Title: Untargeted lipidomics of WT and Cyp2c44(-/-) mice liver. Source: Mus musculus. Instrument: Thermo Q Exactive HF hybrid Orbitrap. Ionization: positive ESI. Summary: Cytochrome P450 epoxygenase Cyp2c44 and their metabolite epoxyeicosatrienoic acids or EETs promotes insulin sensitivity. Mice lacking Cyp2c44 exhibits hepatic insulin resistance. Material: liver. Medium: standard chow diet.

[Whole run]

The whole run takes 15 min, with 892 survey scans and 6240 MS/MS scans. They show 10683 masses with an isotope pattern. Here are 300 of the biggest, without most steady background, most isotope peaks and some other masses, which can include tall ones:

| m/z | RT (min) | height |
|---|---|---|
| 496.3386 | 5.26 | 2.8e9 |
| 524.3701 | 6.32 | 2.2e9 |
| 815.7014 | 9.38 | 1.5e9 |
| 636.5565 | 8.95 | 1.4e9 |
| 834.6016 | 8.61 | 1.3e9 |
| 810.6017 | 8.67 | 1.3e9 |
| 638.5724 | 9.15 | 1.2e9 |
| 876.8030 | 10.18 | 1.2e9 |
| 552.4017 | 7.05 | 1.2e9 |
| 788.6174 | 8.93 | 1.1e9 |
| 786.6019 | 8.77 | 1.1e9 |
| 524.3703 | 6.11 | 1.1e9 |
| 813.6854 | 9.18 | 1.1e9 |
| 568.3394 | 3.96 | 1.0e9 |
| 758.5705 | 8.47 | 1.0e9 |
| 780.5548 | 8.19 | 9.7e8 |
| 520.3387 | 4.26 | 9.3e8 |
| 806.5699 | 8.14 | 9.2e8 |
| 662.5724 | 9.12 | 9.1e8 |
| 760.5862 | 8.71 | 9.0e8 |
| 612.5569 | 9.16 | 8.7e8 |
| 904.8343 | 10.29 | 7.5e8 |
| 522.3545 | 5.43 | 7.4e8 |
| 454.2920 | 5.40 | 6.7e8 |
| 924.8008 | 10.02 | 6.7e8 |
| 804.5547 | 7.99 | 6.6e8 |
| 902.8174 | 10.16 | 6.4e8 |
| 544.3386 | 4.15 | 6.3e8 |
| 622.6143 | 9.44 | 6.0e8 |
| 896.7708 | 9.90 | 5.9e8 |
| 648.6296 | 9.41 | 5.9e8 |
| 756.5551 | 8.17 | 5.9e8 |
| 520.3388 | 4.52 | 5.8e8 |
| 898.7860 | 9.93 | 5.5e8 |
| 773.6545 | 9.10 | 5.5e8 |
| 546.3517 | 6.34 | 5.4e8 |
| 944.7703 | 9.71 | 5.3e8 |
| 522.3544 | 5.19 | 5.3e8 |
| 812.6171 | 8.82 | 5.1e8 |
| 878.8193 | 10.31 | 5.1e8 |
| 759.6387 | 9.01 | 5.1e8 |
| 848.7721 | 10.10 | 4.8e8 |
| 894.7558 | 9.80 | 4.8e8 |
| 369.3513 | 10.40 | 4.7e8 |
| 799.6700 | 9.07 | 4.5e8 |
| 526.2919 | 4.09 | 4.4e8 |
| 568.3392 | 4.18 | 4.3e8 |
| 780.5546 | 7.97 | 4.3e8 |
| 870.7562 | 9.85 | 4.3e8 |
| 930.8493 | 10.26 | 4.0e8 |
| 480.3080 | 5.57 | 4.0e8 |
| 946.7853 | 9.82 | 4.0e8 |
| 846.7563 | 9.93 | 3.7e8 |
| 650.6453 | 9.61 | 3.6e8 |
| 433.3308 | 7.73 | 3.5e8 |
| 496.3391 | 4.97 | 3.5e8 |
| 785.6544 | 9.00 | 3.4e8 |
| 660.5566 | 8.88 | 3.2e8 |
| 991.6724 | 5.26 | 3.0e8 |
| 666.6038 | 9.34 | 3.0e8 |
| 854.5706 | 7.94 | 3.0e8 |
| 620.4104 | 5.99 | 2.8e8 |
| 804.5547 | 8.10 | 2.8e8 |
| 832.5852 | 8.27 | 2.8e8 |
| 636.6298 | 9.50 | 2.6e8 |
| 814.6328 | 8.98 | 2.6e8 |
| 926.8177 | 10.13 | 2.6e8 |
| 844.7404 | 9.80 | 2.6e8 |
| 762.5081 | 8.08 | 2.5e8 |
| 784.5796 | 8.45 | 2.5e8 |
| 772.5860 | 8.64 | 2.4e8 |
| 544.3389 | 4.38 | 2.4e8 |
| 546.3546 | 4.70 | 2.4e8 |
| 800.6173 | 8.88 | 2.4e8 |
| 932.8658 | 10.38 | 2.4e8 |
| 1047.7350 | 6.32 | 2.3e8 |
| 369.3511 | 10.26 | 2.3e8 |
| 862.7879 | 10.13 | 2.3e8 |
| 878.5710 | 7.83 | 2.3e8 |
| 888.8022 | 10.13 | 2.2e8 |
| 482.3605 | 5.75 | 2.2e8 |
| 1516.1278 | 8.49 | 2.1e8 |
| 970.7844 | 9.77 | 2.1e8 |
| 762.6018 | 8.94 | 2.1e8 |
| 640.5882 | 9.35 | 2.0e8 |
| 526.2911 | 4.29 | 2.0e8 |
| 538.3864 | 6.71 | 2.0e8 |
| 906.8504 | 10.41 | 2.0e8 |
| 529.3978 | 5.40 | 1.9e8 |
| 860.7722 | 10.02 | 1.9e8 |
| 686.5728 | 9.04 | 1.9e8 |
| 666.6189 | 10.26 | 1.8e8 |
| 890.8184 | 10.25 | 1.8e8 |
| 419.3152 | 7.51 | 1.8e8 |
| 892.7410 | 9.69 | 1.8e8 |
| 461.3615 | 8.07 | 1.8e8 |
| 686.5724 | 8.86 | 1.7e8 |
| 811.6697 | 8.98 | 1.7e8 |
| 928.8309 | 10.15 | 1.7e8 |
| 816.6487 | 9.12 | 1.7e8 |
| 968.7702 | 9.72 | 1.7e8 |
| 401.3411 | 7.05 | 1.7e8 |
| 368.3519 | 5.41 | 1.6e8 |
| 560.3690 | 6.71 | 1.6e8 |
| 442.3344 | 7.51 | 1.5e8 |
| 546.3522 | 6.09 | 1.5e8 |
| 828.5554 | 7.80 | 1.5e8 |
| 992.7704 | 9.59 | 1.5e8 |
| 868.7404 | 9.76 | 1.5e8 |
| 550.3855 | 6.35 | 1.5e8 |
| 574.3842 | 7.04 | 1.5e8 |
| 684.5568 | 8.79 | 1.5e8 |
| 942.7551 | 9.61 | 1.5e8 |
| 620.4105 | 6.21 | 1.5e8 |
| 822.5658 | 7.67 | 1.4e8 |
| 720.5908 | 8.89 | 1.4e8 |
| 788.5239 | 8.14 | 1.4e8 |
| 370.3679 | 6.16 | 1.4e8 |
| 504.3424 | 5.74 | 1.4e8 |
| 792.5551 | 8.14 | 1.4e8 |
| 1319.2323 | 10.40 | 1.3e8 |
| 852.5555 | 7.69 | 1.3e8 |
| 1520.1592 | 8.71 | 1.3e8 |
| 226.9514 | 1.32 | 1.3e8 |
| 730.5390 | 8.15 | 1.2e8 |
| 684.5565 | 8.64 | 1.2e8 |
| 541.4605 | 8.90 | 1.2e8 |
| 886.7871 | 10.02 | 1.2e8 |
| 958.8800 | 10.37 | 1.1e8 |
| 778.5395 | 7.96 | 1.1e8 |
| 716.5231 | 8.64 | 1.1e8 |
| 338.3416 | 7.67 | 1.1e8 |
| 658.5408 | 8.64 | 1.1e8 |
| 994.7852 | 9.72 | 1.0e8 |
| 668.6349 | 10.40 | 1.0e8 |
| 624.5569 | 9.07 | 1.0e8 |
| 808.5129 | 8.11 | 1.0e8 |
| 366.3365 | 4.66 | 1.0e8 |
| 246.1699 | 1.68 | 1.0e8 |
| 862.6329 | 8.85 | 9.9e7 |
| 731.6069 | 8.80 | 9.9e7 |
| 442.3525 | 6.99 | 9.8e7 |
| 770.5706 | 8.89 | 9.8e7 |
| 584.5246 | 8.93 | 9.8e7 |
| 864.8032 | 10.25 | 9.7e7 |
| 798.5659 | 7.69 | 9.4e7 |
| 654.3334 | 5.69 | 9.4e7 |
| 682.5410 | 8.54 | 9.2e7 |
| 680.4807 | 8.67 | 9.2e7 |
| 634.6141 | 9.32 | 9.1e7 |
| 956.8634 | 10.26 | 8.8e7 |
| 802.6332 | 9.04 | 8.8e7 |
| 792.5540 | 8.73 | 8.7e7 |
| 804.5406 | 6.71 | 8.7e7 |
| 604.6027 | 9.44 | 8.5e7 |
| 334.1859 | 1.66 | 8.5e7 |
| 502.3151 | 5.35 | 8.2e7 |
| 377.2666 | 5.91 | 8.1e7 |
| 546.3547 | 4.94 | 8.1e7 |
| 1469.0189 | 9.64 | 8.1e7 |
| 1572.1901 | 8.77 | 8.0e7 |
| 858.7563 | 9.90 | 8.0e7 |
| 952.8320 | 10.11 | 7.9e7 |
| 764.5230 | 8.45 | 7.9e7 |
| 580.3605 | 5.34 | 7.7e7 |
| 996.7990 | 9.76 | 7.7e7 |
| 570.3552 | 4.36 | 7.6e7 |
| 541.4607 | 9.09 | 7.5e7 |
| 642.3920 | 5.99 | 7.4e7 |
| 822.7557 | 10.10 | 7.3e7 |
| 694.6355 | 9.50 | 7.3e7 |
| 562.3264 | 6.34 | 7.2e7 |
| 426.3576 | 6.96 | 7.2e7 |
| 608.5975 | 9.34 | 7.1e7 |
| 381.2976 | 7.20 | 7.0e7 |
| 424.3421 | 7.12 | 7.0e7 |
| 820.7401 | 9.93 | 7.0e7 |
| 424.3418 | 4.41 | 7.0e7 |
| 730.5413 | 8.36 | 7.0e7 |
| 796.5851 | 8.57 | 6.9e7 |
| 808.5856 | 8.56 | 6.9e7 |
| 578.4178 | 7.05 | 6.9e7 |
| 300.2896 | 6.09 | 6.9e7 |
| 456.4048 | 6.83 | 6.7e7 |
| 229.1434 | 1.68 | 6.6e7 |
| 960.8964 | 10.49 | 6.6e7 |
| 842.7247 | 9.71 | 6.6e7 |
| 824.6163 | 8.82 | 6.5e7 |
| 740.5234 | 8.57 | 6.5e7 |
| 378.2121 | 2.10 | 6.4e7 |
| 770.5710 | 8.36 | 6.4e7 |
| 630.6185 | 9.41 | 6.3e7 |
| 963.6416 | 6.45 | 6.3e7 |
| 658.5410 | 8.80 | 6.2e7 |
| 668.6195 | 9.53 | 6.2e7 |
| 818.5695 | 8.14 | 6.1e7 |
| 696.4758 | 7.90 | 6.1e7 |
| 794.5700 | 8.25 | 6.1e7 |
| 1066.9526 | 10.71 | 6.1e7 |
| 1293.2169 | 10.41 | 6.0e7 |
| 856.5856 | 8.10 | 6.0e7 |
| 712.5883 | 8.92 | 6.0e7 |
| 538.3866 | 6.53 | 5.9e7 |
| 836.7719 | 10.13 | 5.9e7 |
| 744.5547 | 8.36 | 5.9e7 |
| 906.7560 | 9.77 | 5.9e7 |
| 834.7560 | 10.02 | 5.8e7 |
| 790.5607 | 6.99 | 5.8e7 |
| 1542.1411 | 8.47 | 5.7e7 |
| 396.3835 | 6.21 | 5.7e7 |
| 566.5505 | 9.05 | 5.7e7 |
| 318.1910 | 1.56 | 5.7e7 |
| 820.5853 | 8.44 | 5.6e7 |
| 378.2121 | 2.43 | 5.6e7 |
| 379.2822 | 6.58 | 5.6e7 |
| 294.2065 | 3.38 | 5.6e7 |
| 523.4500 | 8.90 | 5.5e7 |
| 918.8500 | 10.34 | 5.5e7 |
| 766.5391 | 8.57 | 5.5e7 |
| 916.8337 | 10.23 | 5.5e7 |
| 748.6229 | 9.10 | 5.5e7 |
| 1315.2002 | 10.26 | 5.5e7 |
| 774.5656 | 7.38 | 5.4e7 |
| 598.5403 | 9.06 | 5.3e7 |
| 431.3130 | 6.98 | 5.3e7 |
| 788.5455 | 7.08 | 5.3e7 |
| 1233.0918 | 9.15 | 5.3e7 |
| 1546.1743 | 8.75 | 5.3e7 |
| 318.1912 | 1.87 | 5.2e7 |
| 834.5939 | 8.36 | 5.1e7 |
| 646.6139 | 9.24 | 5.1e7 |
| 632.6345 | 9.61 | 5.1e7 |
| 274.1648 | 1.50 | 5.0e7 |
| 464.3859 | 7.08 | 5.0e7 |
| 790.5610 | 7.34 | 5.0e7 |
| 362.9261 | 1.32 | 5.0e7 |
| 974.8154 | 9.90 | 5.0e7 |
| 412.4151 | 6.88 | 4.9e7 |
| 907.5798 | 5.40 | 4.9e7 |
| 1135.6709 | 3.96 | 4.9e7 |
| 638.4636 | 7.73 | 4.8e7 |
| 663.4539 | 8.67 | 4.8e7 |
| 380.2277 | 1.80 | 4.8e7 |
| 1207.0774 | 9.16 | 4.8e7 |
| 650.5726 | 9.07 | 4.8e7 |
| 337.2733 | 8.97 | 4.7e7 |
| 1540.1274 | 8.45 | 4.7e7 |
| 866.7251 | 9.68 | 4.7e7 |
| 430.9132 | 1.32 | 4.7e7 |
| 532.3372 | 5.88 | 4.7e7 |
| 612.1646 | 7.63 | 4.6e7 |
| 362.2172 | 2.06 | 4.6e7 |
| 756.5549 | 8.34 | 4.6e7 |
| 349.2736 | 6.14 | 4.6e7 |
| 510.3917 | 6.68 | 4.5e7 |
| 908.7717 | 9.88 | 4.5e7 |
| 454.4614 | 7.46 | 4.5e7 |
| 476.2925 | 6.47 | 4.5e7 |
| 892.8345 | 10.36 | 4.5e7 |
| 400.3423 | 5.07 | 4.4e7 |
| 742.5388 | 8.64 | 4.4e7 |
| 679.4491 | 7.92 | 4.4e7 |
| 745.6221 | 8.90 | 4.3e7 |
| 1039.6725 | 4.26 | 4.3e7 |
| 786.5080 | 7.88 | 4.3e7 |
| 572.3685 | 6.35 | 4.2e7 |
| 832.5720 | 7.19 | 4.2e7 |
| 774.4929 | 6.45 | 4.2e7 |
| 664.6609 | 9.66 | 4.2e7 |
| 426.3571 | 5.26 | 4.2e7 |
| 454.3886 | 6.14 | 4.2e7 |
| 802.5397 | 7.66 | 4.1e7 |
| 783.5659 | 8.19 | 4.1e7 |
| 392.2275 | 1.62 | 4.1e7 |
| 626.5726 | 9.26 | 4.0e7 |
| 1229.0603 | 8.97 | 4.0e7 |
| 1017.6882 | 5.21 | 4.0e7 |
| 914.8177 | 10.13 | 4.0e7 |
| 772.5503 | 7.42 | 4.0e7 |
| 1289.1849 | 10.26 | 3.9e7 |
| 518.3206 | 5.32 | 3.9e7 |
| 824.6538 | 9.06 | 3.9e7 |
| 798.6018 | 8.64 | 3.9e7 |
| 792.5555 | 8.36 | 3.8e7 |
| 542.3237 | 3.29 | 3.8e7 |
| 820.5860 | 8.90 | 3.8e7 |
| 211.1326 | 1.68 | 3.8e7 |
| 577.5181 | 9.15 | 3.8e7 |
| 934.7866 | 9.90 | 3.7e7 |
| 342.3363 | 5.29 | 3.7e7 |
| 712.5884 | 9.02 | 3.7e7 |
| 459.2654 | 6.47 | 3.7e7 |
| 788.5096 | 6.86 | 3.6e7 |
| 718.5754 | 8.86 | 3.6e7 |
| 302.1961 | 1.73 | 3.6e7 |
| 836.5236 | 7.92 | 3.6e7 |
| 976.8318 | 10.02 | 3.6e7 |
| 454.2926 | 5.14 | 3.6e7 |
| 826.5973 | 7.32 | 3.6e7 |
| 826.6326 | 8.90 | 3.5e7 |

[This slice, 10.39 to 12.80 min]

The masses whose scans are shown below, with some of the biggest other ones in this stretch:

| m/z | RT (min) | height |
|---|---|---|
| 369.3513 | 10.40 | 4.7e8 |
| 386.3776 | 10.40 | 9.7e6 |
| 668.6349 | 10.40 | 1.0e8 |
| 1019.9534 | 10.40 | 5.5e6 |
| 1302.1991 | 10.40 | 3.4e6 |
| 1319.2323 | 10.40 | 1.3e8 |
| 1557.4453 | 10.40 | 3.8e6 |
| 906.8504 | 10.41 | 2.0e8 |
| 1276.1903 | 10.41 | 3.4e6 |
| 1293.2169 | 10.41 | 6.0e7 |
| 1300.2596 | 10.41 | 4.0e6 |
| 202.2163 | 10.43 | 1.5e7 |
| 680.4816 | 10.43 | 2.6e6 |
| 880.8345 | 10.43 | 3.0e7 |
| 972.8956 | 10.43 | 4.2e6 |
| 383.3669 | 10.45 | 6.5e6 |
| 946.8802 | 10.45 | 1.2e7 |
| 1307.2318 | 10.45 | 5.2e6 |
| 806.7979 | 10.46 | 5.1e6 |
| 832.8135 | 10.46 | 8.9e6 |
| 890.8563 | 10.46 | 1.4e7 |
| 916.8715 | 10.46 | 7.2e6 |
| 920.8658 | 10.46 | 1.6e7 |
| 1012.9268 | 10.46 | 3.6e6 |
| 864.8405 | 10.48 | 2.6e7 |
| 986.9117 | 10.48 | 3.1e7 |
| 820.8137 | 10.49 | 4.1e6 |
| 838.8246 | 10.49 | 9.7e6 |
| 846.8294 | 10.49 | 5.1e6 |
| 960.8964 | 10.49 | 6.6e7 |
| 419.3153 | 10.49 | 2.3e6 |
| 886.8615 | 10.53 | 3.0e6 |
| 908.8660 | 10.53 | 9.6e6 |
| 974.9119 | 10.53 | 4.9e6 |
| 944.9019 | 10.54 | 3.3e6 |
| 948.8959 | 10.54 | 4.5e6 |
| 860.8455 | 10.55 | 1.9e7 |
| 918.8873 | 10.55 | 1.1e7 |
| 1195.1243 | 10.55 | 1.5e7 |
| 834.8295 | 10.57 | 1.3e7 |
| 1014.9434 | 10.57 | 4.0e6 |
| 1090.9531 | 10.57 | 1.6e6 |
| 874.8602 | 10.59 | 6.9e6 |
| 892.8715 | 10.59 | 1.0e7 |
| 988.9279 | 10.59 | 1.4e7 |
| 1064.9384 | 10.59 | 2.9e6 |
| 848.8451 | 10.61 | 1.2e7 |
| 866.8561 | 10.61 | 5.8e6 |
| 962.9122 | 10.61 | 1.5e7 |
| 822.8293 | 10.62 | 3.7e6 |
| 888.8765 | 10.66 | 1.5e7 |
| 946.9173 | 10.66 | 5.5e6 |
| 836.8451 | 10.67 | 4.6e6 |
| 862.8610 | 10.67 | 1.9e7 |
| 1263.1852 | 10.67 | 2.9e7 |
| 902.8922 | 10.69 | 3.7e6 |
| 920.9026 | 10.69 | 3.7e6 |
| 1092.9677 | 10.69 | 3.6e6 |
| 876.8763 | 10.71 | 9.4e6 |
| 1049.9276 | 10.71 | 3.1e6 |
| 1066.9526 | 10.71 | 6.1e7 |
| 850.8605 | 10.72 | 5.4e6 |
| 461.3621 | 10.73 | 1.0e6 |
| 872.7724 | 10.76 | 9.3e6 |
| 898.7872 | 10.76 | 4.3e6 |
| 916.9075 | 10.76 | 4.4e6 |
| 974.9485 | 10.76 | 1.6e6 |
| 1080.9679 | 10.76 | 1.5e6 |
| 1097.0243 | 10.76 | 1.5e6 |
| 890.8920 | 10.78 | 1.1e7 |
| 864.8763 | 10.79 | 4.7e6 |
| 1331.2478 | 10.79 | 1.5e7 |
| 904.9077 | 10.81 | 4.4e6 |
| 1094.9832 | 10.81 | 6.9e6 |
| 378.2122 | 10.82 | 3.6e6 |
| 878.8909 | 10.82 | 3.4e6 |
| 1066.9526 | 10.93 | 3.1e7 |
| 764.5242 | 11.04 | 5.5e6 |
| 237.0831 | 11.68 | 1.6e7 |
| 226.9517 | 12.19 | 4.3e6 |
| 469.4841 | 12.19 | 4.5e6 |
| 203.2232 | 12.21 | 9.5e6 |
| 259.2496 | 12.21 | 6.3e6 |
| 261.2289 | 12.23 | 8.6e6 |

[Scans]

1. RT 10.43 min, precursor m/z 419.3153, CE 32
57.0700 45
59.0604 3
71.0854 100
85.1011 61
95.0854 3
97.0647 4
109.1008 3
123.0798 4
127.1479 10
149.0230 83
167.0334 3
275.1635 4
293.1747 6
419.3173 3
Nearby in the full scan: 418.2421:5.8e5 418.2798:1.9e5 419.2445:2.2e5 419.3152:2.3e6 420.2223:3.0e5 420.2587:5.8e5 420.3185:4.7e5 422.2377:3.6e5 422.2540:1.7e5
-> Ion C26H43O4+, likely [M+H]+ of C26H42O4; structure open. Class: Benzene and substituted derivatives.
Fragment ions:
57.0700 C4H9+
71.0854 C5H11+
85.1011 C6H13+
127.1479 C9H19+
149.0230 C8H5O3+
275.1635 C17H23O3+
293.1747 C17H25O4+
419.3173 C26H43O4+ (precursor)

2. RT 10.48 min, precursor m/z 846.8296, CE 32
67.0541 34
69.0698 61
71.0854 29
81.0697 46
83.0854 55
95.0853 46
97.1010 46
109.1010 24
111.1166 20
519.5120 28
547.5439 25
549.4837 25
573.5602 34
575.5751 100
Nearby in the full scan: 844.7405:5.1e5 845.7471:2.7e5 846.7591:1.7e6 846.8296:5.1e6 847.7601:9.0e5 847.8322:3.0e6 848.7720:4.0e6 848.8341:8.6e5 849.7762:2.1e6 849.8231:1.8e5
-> Best ion formula, uncertain: C55H108NO4+. Another ion of the same compound would help confirm this.
Fragment ions:
67.0541 C5H7+
69.0698 C5H9+
71.0854 C5H11+
81.0697 C6H9+
83.0854 C6H11+
95.0853 C7H11+
97.1010 C7H13+
109.1010 C8H13+
111.1166 C8H15+
519.5120 C35H67O2+
547.5439 C37H71O2+
549.4837 C35H65O4+
573.5602 C39H73O2+
575.5751 C39H75O2+

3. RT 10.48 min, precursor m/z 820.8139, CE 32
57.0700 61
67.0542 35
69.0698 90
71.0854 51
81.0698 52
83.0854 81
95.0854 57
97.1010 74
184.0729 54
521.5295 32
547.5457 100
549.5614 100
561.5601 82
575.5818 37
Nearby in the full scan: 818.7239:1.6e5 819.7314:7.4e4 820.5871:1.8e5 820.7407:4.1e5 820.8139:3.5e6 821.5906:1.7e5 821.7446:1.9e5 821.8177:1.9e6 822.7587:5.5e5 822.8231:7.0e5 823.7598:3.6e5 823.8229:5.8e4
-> Fragments with one fitting formula: 97.1010 C7H13+, 95.0854 C7H11+, 83.0854 C6H11+, 81.0698 C6H9+, 71.0854 C5H11+, 69.0698 C5H9+, 67.0542 C5H7+, 57.0700 C4H9+. No formula scored well. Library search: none.

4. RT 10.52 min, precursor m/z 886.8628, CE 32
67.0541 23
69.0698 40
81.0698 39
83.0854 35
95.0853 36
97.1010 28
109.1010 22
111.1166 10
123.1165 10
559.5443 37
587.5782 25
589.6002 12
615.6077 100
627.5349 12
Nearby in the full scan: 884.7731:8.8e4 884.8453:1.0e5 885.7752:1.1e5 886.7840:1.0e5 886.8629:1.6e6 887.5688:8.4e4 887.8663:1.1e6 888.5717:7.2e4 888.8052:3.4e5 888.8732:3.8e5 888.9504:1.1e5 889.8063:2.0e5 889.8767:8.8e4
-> Fragments with one fitting formula: 111.1166 C8H15+, 109.1010 C8H13+, 97.1010 C7H13+, 95.0853 C7H11+, 83.0854 C6H11+, 81.0698 C6H9+, 69.0698 C5H9+, 67.0541 C5H7+. No formula scored well. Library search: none. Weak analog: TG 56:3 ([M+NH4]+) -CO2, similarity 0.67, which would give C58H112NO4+.

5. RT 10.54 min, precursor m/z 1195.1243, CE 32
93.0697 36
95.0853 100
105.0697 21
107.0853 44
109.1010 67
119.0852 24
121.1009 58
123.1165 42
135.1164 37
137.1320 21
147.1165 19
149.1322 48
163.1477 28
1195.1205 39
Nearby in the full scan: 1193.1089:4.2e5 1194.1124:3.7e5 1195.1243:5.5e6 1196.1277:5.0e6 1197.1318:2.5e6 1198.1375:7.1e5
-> Fragments with one fitting formula: 163.1477 C12H19+, 149.1322 C11H17+, 147.1165 C11H15+, 137.1320 C10H17+, 135.1164 C10H15+, 119.0852 C9H11+, 109.1010 C8H13+, 107.0853 C8H11+, 105.0697 C8H9+, 95.0853 C7H11+, 93.0697 C7H9+. No formula scored well. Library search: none.

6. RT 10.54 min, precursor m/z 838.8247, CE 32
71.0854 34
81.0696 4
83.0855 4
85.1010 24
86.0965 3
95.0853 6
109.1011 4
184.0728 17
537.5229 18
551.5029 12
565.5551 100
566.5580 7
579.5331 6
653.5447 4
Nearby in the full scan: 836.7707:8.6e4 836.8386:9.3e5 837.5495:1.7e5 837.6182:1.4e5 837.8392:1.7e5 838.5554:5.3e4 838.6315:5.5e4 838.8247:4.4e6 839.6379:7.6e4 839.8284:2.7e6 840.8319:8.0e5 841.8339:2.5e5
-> Best ion formula, uncertain: C53H108NO5+.
Fragment ions:
71.0854 C5H11+
81.0696 C6H9+
85.1010 C6H13+
95.0853 C7H11+
537.5229 C35H69O3+
565.5551 C37H73O3+

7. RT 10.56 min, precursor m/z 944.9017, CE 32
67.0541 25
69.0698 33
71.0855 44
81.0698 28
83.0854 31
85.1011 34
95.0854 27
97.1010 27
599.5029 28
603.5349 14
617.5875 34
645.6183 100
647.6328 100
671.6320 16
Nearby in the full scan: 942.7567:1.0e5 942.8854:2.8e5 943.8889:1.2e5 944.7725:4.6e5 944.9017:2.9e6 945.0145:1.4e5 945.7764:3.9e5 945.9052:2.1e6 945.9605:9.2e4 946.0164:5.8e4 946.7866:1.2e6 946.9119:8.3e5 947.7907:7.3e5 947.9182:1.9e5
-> Best ion formula, uncertain: C61H118NO5+.
Fragment ions:
67.0541 C5H7+
69.0698 C5H9+
71.0855 C5H11+
81.0698 C6H9+
83.0854 C6H11+
85.1011 C6H13+
95.0854 C7H11+
97.1010 C7H13+
603.5349 C39H71O4+
617.5875 C41H77O3+
645.6183 C43H81O3+
647.6328 C43H83O3+
671.6320 C45H83O3+

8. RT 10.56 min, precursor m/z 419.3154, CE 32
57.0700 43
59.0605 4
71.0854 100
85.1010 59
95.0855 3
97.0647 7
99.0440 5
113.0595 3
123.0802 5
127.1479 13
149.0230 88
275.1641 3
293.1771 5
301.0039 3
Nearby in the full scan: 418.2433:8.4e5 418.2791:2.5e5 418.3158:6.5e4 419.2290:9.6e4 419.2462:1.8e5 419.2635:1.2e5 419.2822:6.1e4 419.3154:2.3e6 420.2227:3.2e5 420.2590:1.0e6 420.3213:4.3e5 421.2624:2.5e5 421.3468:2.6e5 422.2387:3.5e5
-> Ion C26H43O4+, likely [M+H]+ of C26H42O4; structure open. Class: Benzene and substituted derivatives.
Fragment ions:
57.0700 C4H9+
71.0854 C5H11+
85.1010 C6H13+
97.0647 C6H9O+
99.0440 C5H7O2+
127.1479 C9H19+
149.0230 C8H5O3+

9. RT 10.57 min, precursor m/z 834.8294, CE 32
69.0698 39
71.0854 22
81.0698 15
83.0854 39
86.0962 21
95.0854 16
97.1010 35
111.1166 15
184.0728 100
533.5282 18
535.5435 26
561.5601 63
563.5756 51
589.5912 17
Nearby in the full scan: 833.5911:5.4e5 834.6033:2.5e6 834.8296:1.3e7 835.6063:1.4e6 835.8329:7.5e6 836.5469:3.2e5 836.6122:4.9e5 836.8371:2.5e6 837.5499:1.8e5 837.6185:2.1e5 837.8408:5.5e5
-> Fragments with one fitting formula: 111.1166 C8H15+, 97.1010 C7H13+, 95.0854 C7H11+, 86.0962 C5H12N+, 83.0854 C6H11+, 81.0698 C6H9+, 71.0854 C5H11+, 69.0698 C5H9+. No formula scored well. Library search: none.

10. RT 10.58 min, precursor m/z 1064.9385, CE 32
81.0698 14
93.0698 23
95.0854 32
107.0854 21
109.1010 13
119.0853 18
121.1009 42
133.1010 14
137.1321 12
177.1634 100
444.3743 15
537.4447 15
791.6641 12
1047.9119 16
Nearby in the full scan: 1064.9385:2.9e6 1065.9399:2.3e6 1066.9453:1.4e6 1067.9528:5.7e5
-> Mass differences fit NH3 to 1047.9119. Fragments with one fitting formula: 137.1321 C10H17+, 133.1010 C10H13+, 119.0853 C9H11+, 109.1010 C8H13+, 107.0854 C8H11+, 95.0854 C7H11+, 93.0698 C7H9+, 81.0698 C6H9+. No formula scored well. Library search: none.

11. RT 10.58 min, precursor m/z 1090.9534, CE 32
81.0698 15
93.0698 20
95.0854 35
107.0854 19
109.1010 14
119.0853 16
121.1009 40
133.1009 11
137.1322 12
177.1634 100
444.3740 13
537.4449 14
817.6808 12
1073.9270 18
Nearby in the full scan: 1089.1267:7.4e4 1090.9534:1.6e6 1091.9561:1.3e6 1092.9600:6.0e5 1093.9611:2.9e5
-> Mass differences fit NH3 to 1073.9270. Fragments with one fitting formula: 137.1322 C10H17+, 133.1009 C10H13+, 119.0853 C9H11+, 109.1010 C8H13+, 107.0854 C8H11+, 95.0854 C7H11+, 93.0698 C7H9+, 81.0698 C6H9+. No formula scored well. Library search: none.

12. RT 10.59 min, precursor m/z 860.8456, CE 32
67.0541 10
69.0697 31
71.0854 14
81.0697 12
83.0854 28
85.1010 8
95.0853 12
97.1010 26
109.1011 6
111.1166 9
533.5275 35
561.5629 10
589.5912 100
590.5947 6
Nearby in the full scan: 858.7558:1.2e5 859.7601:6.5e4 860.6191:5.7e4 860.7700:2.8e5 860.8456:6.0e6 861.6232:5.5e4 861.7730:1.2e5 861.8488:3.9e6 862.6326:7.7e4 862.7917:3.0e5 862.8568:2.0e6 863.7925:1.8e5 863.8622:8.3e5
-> Fragments with one fitting formula: 111.1166 C8H15+, 109.1011 C8H13+, 97.1010 C7H13+, 95.0853 C7H11+, 85.1010 C6H13+, 83.0854 C6H11+, 81.0697 C6H9+, 71.0854 C5H11+, 69.0697 C5H9+, 67.0541 C5H7+. No formula scored well. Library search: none.

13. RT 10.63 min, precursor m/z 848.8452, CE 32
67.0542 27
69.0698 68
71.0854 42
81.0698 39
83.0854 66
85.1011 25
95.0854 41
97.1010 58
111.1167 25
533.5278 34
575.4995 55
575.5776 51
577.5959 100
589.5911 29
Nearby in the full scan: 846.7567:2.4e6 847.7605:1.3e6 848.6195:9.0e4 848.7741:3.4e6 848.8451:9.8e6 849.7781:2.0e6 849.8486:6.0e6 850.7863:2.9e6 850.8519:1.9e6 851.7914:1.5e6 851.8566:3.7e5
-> Best ion formula, uncertain: C55H110NO4+. Another ion of the same compound would help confirm this.
Fragment ions:
67.0542 C5H7+
69.0698 C5H9+
71.0854 C5H11+
81.0698 C6H9+
83.0854 C6H11+
85.1011 C6H13+
95.0854 C7H11+
97.1010 C7H13+
111.1167 C8H15+
533.5278 C36H69O2+
575.5776 C39H75O2+
589.5911 C40H77O2+

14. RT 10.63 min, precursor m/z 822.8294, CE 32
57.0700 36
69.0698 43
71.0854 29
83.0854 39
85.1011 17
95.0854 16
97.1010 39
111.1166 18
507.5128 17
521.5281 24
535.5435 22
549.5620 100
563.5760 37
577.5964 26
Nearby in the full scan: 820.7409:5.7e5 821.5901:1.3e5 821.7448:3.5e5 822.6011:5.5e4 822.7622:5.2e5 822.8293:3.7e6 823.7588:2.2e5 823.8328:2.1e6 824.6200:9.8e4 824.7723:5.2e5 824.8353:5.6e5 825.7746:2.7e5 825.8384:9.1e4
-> Fragments with one fitting formula: 111.1166 C8H15+, 97.1010 C7H13+, 95.0854 C7H11+, 85.1011 C6H13+, 83.0854 C6H11+, 71.0854 C5H11+, 69.0698 C5H9+, 57.0700 C4H9+. No formula scored well. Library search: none. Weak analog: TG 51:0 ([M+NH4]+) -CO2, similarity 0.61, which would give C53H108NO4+.

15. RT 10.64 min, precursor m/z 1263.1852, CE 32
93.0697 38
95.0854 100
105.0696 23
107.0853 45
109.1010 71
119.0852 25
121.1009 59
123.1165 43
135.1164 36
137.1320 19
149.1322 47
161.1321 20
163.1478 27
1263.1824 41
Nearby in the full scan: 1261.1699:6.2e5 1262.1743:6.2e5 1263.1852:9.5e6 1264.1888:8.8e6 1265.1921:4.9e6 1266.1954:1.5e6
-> Fragments with one fitting formula: 163.1478 C12H19+, 161.1321 C12H17+, 149.1322 C11H17+, 137.1320 C10H17+, 135.1164 C10H15+, 119.0852 C9H11+, 109.1010 C8H13+, 107.0853 C8H11+, 105.0696 C8H9+, 95.0854 C7H11+, 93.0697 C7H9+. No formula scored well. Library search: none.

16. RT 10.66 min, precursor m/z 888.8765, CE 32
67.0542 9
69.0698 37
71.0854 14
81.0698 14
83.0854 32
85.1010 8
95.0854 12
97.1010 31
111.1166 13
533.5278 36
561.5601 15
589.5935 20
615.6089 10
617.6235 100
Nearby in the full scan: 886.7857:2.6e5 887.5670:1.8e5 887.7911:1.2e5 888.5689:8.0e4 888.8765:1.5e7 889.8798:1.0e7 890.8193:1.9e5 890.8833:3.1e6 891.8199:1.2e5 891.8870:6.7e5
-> Fragments with one fitting formula: 111.1166 C8H15+, 97.1010 C7H13+, 95.0854 C7H11+, 85.1010 C6H13+, 83.0854 C6H11+, 81.0698 C6H9+, 71.0854 C5H11+, 69.0698 C5H9+, 67.0542 C5H7+. No formula scored well. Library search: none. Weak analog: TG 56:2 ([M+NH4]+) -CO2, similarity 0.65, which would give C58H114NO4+.

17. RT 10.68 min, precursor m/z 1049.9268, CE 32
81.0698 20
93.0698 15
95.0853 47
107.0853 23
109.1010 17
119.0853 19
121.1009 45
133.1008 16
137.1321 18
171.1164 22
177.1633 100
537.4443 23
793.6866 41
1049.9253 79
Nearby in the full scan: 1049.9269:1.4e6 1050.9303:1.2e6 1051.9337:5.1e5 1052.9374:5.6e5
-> Fragments with one fitting formula: 171.1164 C13H15+, 137.1321 C10H17+, 133.1008 C10H13+, 119.0853 C9H11+, 109.1010 C8H13+, 107.0853 C8H11+, 95.0853 C7H11+, 93.0698 C7H9+, 81.0698 C6H9+. No formula scored well. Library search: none.

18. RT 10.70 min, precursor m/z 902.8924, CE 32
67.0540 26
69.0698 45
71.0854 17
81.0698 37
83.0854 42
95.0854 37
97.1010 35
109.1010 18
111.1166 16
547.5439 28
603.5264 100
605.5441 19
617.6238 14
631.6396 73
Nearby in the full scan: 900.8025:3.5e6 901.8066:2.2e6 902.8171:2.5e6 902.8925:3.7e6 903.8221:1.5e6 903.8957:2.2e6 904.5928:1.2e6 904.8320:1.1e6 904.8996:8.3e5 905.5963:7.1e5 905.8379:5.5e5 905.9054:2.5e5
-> Best ion formula, uncertain: C59H116NO4+. Another ion of the same compound would help confirm this.
Fragment ions:
67.0540 C5H7+
69.0698 C5H9+
71.0854 C5H11+
81.0698 C6H9+
83.0854 C6H11+
95.0854 C7H11+
97.1010 C7H13+
109.1010 C8H13+
111.1166 C8H15+
547.5439 C37H71O2+
617.6238 C42H81O2+
631.6396 C43H83O2+

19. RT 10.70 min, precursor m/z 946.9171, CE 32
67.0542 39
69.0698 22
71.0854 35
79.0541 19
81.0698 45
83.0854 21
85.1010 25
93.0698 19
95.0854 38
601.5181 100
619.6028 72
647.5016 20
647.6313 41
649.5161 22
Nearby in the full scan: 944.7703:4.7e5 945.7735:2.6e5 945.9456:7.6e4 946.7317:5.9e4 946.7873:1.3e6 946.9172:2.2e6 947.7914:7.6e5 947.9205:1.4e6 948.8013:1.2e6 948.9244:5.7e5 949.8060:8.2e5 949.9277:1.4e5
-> Best ion formula, uncertain: C61H120NO5+.
Fragment ions:
67.0542 C5H7+
69.0698 C5H9+
71.0854 C5H11+
79.0541 C6H7+
81.0698 C6H9+
83.0854 C6H11+
85.1010 C6H13+
93.0698 C7H9+
95.0854 C7H11+
619.6028 C41H79O3+
647.6313 C43H83O3+

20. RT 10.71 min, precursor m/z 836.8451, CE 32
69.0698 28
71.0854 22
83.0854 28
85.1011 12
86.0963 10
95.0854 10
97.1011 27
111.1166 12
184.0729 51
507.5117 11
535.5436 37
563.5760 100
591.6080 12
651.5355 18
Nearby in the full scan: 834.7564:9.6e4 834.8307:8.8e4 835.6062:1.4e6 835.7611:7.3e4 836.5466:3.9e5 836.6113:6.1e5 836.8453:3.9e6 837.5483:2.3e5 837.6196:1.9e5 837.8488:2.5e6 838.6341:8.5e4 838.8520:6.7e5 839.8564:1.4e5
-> Fragments with one fitting formula: 111.1166 C8H15+, 97.1011 C7H13+, 95.0854 C7H11+, 86.0963 C5H12N+, 85.1011 C6H13+, 83.0854 C6H11+, 71.0854 C5H11+, 69.0698 C5H9+. No formula scored well. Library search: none.

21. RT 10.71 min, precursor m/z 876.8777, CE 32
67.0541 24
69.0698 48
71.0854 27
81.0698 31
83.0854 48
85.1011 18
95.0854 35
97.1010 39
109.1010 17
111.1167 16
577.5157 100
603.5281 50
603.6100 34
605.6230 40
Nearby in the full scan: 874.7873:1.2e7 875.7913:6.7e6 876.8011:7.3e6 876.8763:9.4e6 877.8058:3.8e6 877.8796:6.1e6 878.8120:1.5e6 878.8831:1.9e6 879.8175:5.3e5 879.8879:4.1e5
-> Best ion formula, uncertain: C57H114NO4+. Another ion of the same compound would help confirm this.
Fragment ions:
67.0541 C5H7+
69.0698 C5H9+
71.0854 C5H11+
81.0698 C6H9+
83.0854 C6H11+
85.1011 C6H13+
95.0854 C7H11+
97.1010 C7H13+
109.1010 C8H13+
111.1167 C8H15+
603.6100 C41H79O2+
605.6230 C41H81O2+

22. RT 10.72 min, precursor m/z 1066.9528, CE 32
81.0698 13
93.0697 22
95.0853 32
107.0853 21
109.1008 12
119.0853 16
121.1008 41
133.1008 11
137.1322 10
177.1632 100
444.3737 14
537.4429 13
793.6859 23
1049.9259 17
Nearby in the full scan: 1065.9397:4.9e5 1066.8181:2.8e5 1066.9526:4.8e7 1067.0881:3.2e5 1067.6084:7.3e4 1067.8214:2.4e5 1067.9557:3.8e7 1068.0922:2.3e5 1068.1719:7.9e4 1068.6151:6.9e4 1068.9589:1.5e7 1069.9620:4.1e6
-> Mass differences fit NH3 to 1049.9259. Fragments with one fitting formula: 137.1322 C10H17+, 133.1008 C10H13+, 119.0853 C9H11+, 109.1008 C8H13+, 107.0853 C8H11+, 95.0853 C7H11+, 93.0697 C7H9+, 81.0698 C6H9+. No formula scored well. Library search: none.

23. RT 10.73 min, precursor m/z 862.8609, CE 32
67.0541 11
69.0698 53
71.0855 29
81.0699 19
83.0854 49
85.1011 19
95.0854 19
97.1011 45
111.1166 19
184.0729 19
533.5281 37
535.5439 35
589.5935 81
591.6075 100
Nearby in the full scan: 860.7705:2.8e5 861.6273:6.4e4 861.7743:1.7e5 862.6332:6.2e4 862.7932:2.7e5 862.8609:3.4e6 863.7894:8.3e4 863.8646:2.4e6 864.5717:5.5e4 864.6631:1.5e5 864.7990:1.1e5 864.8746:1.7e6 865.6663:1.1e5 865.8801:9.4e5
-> Fragments with one fitting formula: 111.1166 C8H15+, 97.1011 C7H13+, 95.0854 C7H11+, 85.1011 C6H13+, 83.0854 C6H11+, 81.0699 C6H9+, 71.0855 C5H11+, 69.0698 C5H9+, 67.0541 C5H7+. No formula scored well. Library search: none.

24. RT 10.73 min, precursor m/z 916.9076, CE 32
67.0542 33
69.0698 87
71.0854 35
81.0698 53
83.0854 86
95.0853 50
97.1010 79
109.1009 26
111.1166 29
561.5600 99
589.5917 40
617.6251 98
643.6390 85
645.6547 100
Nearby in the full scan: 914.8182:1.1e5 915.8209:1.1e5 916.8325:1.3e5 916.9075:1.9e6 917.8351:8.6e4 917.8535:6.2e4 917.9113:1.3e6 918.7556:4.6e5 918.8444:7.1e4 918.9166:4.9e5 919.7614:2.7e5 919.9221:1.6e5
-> Fragments with one fitting formula: 111.1166 C8H15+, 109.1009 C8H13+, 97.1010 C7H13+, 95.0853 C7H11+, 83.0854 C6H11+, 81.0698 C6H9+, 71.0854 C5H11+, 69.0698 C5H9+, 67.0542 C5H7+. No formula scored well. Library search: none. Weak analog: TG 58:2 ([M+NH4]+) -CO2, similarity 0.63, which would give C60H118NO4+.

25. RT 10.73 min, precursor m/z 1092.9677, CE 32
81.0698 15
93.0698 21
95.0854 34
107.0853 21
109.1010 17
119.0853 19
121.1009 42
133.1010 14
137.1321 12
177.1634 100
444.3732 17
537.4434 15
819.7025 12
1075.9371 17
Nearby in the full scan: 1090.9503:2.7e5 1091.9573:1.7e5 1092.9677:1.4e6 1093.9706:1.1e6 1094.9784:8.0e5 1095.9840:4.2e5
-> Mass differences fit NH3 to 1075.9371. Fragments with one fitting formula: 137.1321 C10H17+, 133.1010 C10H13+, 119.0853 C9H11+, 109.1010 C8H13+, 107.0853 C8H11+, 95.0854 C7H11+, 93.0698 C7H9+, 81.0698 C6H9+. No formula scored well. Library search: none.

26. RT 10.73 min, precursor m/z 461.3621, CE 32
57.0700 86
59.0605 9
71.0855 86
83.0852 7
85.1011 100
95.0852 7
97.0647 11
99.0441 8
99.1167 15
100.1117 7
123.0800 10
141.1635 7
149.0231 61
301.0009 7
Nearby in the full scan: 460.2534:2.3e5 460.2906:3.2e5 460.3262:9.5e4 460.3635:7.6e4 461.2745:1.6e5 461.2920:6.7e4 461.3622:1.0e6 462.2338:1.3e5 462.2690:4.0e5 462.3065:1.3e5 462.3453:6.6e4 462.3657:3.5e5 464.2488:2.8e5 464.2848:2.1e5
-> Tentatively CC(C)CCCCCCCCOC(=O)c1ccccc1C(=O)OCCCCCCCC(C)C or a related isomer (C29H48O4, [M+H]+). Class: Benzene and substituted derivatives.
Structure candidates for C29H48O4 [M+H]+, most likely first:
CC(C)CCCCCCCCOC(=O)c1ccccc1C(=O)OCCCCCCCC(C)C, p=9%
1-O-decyl 2-O-undecyl benzene-1,2-dicarboxylate, CCCCCCCCCCCOC(=O)c1ccccc1C(=O)OCCCCCCCCCC, p=8%
CC(C)CCCCCCCCCCOC(=O)c1ccccc1C(=O)OCCCCCC(C)C, p=5%
1-O-decyl 2-O-(9-methyldecyl) benzene-1,2-dicarboxylate, CCCCCCCCCCOC(=O)c1ccccc1C(=O)OCCCCCCCCC(C)C, p=4%
2-O-(8-methylnonyl) 1-O-undecyl benzene-1,2-dicarboxylate, CCCCCCCCCCCOC(=O)c1ccccc1C(=O)OCCCCCCCC(C)C, p=3%
not listed, p=71%
Fragment ions:
57.0700 C4H9+
71.0855 C5H11+
83.0852 C6H11+
85.1011 C6H13+
95.0852 C7H11+
97.0647 C6H9O+
99.0441 C5H7O2+
99.1167 C7H15+
141.1635 C10H21+
149.0231 C8H5O3+

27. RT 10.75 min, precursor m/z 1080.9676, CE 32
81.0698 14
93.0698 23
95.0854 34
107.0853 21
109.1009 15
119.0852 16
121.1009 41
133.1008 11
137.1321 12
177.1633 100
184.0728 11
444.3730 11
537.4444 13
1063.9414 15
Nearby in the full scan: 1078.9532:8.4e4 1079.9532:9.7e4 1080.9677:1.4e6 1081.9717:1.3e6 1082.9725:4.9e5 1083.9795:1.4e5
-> Mass differences fit NH3 to 1063.9414. Fragments with one fitting formula: 137.1321 C10H17+, 133.1008 C10H13+, 119.0852 C9H11+, 109.1009 C8H13+, 107.0853 C8H11+, 95.0854 C7H11+, 93.0698 C7H9+, 81.0698 C6H9+. No formula scored well. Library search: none.

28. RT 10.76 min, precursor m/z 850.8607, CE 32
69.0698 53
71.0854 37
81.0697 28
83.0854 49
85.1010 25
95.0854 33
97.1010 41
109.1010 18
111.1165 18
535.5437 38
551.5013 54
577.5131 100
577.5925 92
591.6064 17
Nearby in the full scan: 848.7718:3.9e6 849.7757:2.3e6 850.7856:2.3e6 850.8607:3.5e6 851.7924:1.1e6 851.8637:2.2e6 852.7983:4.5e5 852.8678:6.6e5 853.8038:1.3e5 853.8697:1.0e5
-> Fragments with one fitting formula: 111.1165 C8H15+, 109.1010 C8H13+, 97.1010 C7H13+, 95.0854 C7H11+, 85.1010 C6H13+, 83.0854 C6H11+, 81.0697 C6H9+, 71.0854 C5H11+, 69.0698 C5H9+. No formula scored well. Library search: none.

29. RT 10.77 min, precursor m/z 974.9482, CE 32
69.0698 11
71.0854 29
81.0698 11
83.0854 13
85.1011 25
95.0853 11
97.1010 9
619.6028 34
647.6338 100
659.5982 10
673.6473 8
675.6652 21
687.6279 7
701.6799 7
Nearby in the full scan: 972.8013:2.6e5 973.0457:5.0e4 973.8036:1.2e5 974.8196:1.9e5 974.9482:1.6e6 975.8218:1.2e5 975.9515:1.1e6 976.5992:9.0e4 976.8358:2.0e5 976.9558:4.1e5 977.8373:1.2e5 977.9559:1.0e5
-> Fragments with one fitting formula: 97.1010 C7H13+, 95.0853 C7H11+, 85.1011 C6H13+, 83.0854 C6H11+, 81.0698 C6H9+, 71.0854 C5H11+, 69.0698 C5H9+. No formula scored well. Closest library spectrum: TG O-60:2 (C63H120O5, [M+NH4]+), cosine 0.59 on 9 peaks; too weak to name it. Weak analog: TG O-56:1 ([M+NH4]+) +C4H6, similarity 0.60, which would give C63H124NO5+.

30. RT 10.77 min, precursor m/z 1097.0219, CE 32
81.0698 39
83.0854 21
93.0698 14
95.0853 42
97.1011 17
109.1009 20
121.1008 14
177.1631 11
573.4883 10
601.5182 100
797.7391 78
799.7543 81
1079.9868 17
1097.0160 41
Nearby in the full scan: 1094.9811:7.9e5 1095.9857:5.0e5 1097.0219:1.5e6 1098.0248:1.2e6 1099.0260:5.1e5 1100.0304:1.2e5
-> Ion formula C71H134NO6+; adduct and structure open. Class: Glycerolipids.
Fragment ions:
81.0698 C6H9+
83.0854 C6H11+
93.0698 C7H9+
95.0853 C7H11+
97.1011 C7H13+
109.1009 C8H13+
177.1631 C13H21+
797.7391 C53H97O4+
799.7543 C53H99O4+
1079.9868 C71H131O6+
1097.0160 C71H134NO6+ (precursor)

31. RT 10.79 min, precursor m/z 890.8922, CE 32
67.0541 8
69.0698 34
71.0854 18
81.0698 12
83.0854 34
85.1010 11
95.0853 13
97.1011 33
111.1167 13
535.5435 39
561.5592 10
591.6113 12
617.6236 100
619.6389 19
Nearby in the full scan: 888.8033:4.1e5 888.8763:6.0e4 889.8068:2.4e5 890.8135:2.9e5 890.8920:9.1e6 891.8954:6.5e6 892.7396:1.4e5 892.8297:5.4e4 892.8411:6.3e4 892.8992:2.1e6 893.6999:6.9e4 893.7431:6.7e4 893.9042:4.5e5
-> Fragments with one fitting formula: 111.1167 C8H15+, 97.1011 C7H13+, 95.0853 C7H11+, 85.1010 C6H13+, 83.0854 C6H11+, 81.0698 C6H9+, 71.0854 C5H11+, 69.0698 C5H9+, 67.0541 C5H7+. No formula scored well. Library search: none. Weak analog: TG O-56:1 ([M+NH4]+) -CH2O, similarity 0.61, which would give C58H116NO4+.

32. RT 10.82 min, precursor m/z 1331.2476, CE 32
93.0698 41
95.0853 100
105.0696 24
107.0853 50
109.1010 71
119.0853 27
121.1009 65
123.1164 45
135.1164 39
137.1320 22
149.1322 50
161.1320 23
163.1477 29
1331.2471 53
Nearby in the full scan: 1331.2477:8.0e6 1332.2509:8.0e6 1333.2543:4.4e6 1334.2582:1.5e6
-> Fragments with one fitting formula: 163.1477 C12H19+, 161.1320 C12H17+, 149.1322 C11H17+, 137.1320 C10H17+, 135.1164 C10H15+, 119.0853 C9H11+, 109.1010 C8H13+, 107.0853 C8H11+, 105.0696 C8H9+, 95.0853 C7H11+, 93.0698 C7H9+. No formula scored well. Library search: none.

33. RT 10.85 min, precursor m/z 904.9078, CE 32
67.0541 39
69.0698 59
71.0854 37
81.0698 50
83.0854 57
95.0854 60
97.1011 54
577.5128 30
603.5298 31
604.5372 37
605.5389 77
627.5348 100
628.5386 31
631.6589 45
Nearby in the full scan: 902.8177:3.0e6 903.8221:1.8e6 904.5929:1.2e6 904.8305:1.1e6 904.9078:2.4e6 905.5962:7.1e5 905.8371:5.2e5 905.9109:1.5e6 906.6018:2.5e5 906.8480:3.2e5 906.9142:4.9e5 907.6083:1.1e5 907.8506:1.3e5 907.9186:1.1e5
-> Fragments with one fitting formula: 97.1011 C7H13+, 95.0854 C7H11+, 83.0854 C6H11+, 81.0698 C6H9+, 71.0854 C5H11+, 69.0698 C5H9+, 67.0541 C5H7+. No formula scored well. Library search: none. The spectrum may be mixed.

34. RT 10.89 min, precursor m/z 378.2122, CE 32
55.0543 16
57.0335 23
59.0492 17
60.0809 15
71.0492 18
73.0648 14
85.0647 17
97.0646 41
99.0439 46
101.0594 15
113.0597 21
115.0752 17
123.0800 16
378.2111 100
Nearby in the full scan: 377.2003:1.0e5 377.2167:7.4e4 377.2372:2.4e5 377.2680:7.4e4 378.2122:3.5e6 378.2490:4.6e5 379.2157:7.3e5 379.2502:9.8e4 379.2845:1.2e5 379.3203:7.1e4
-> Best ion formula, uncertain: C17H32NO8+. A better scan would help confirm this.
Fragment ions:
55.0543 C4H7+
57.0335 C3H5O+
59.0492 C3H7O+
71.0492 C4H7O+
73.0648 C4H9O+
85.0647 C5H9O+
97.0646 C6H9O+
99.0439 C5H7O2+
101.0594 C5H9O2+
113.0597 C6H9O2+
115.0752 C6H11O2+
378.2111 C17H32NO8+ (precursor)

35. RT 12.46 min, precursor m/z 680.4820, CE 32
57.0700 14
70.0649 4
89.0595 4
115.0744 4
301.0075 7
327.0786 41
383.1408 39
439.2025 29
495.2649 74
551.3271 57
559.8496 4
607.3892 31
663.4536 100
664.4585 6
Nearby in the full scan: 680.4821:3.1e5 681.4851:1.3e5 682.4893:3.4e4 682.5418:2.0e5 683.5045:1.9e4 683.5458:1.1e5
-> [M+NH4]+ of C42H63O4P; best candidate, uncertain: Tris(2,4-di-tert-butylphenyl)phosphate, CC(C)(C)c1ccc(OP(=O)(Oc2ccc(C(C)(C)C)cc2C(C)(C)C)Oc2ccc(C(C)(C)C)cc2C(C)(C)C)c(C(C)(C)C)c1. Class: Organic phosphoric acids and derivatives.
Structure candidates for C42H63O4P [M+NH4]+, most likely first:
Tris(2,4-di-tert-butylphenyl)phosphate, CC(C)(C)c1ccc(OP(=O)(Oc2ccc(C(C)(C)C)cc2C(C)(C)C)Oc2ccc(C(C)(C)C)cc2C(C)(C)C)c(C(C)(C)C)c1, p=58%
not listed, p=42%
Fragment ions:
57.0700 C4H9+
383.1408 C22H24O4P+
439.2025 C26H32O4P+
495.2649 C30H40O4P+
551.3271 C34H48O4P+
607.3892 C38H56O4P+
663.4536 C42H64O4P+

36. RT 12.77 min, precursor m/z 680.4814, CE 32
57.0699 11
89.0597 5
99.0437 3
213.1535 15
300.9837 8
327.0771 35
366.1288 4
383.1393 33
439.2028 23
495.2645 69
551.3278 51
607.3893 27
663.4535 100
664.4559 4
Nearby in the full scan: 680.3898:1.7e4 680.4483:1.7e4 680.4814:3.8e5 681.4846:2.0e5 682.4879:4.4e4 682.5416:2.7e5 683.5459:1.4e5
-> [M+NH4]+ of C42H63O4P; best candidate, uncertain: Tris(2,4-di-tert-butylphenyl)phosphate, CC(C)(C)c1ccc(OP(=O)(Oc2ccc(C(C)(C)C)cc2C(C)(C)C)Oc2ccc(C(C)(C)C)cc2C(C)(C)C)c(C(C)(C)C)c1. Class: Organic phosphoric acids and derivatives.
Structure candidates for C42H63O4P [M+NH4]+, most likely first:
Tris(2,4-di-tert-butylphenyl)phosphate, CC(C)(C)c1ccc(OP(=O)(Oc2ccc(C(C)(C)C)cc2C(C)(C)C)Oc2ccc(C(C)(C)C)cc2C(C)(C)C)c(C(C)(C)C)c1, p=54%
not listed, p=46%
Fragment ions:
57.0699 C4H9+
327.0771 C18H16O4P+
383.1393 C22H24O4P+
439.2028 C26H32O4P+
495.2645 C30H40O4P+
551.3278 C34H48O4P+
607.3893 C38H56O4P+
663.4535 C42H64O4P+

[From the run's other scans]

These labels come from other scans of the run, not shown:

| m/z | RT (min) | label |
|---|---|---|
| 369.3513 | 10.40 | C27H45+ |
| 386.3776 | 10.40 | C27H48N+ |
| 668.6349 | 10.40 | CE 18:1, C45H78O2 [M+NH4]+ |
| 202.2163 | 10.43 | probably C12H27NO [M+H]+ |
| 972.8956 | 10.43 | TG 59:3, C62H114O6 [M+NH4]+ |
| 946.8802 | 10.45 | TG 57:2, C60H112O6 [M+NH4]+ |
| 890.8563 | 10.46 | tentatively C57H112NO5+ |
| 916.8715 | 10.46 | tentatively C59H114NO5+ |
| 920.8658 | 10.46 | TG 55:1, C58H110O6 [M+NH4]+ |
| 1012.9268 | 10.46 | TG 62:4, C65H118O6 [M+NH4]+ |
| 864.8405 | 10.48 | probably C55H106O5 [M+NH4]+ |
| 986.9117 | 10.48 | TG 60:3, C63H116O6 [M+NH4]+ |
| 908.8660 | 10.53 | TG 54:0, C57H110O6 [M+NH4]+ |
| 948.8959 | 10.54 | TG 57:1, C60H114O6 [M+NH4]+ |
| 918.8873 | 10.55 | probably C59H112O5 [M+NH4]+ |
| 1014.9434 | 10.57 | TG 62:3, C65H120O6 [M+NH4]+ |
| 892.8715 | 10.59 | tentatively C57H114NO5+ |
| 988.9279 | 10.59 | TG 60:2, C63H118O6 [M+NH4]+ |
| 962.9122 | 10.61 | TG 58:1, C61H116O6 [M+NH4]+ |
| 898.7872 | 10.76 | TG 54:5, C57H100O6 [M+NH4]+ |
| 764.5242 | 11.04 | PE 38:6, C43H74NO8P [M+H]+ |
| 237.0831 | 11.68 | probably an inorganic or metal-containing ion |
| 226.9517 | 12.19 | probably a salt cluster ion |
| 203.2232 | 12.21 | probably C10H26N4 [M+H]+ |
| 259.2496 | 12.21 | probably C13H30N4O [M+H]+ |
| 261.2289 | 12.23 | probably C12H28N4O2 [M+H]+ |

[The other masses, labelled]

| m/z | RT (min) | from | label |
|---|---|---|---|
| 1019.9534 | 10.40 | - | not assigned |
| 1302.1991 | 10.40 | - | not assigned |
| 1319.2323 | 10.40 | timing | probably [2M+NH4]+ of the molecule that gives 668.6349 (CE 18:1) |
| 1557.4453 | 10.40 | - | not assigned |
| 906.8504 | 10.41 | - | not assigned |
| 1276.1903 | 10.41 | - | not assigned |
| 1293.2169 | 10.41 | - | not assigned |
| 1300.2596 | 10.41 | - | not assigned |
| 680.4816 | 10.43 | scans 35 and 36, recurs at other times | tentatively Tris(2,4-di-tert-butylphenyl)phosphate, C42H63O4P [M+NH4]+, usually a lab contaminant (perhaps background, or a peak's tail) |
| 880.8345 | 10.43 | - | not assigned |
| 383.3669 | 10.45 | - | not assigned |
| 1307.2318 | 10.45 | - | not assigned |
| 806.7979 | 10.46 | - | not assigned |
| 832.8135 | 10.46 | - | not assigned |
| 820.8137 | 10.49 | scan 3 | not assigned |
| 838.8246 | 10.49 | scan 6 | tentatively C53H108NO5+ |
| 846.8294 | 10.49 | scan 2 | tentatively C55H108NO4+ |
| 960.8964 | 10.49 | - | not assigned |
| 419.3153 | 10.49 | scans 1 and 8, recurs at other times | probably C26H42O4 [M+H]+ (perhaps background, or a peak's tail) |
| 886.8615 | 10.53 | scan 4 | not assigned |
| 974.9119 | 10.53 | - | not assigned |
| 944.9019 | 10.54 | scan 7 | tentatively C61H118NO5+ |
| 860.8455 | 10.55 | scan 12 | not assigned |
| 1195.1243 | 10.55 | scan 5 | not assigned |
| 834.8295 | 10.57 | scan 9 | not assigned |
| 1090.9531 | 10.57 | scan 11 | not assigned |
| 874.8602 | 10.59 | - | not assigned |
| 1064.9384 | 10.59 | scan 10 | not assigned |
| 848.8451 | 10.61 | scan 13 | tentatively C55H110NO4+ |
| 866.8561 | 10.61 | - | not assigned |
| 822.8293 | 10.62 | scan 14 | not assigned |
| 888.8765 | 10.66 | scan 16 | not assigned |
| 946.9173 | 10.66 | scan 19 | tentatively C61H120NO5+ |
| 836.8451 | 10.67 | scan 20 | not assigned |
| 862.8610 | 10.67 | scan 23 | not assigned |
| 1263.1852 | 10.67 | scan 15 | not assigned |
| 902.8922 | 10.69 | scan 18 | tentatively C59H116NO4+ |
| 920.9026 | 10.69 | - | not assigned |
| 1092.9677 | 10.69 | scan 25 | not assigned |
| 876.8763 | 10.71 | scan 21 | tentatively C57H114NO4+ |
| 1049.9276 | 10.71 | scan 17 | not assigned |
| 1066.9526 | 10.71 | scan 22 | not assigned |
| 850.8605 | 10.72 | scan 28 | not assigned |
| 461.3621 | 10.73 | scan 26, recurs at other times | tentatively CC(C)CCCCCCCCOC(=O)c1ccccc1C(=O)OCCCCCCCC(C)C or an isomer, C29H48O4 [M+H]+, usually a lab contaminant (perhaps background, or a peak's tail) |
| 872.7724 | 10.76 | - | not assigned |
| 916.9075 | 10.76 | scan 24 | not assigned |
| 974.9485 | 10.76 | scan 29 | not assigned |
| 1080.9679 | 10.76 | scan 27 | not assigned |
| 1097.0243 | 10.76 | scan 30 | C71H134NO6+ |
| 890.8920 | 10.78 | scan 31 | not assigned |
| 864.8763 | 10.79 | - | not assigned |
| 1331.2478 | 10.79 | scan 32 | not assigned |
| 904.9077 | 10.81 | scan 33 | not assigned |
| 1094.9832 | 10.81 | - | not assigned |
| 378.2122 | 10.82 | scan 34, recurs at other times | tentatively C17H32NO8+ (perhaps background, or a peak's tail) |
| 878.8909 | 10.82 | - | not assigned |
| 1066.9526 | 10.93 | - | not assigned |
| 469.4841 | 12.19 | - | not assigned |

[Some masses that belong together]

- At 10.40 min, 2 masses probably come from one molecule, CE 18:1 (C45H78O2): 668.6349 [M+NH4]+ and 1319.2323 [2M+NH4]+.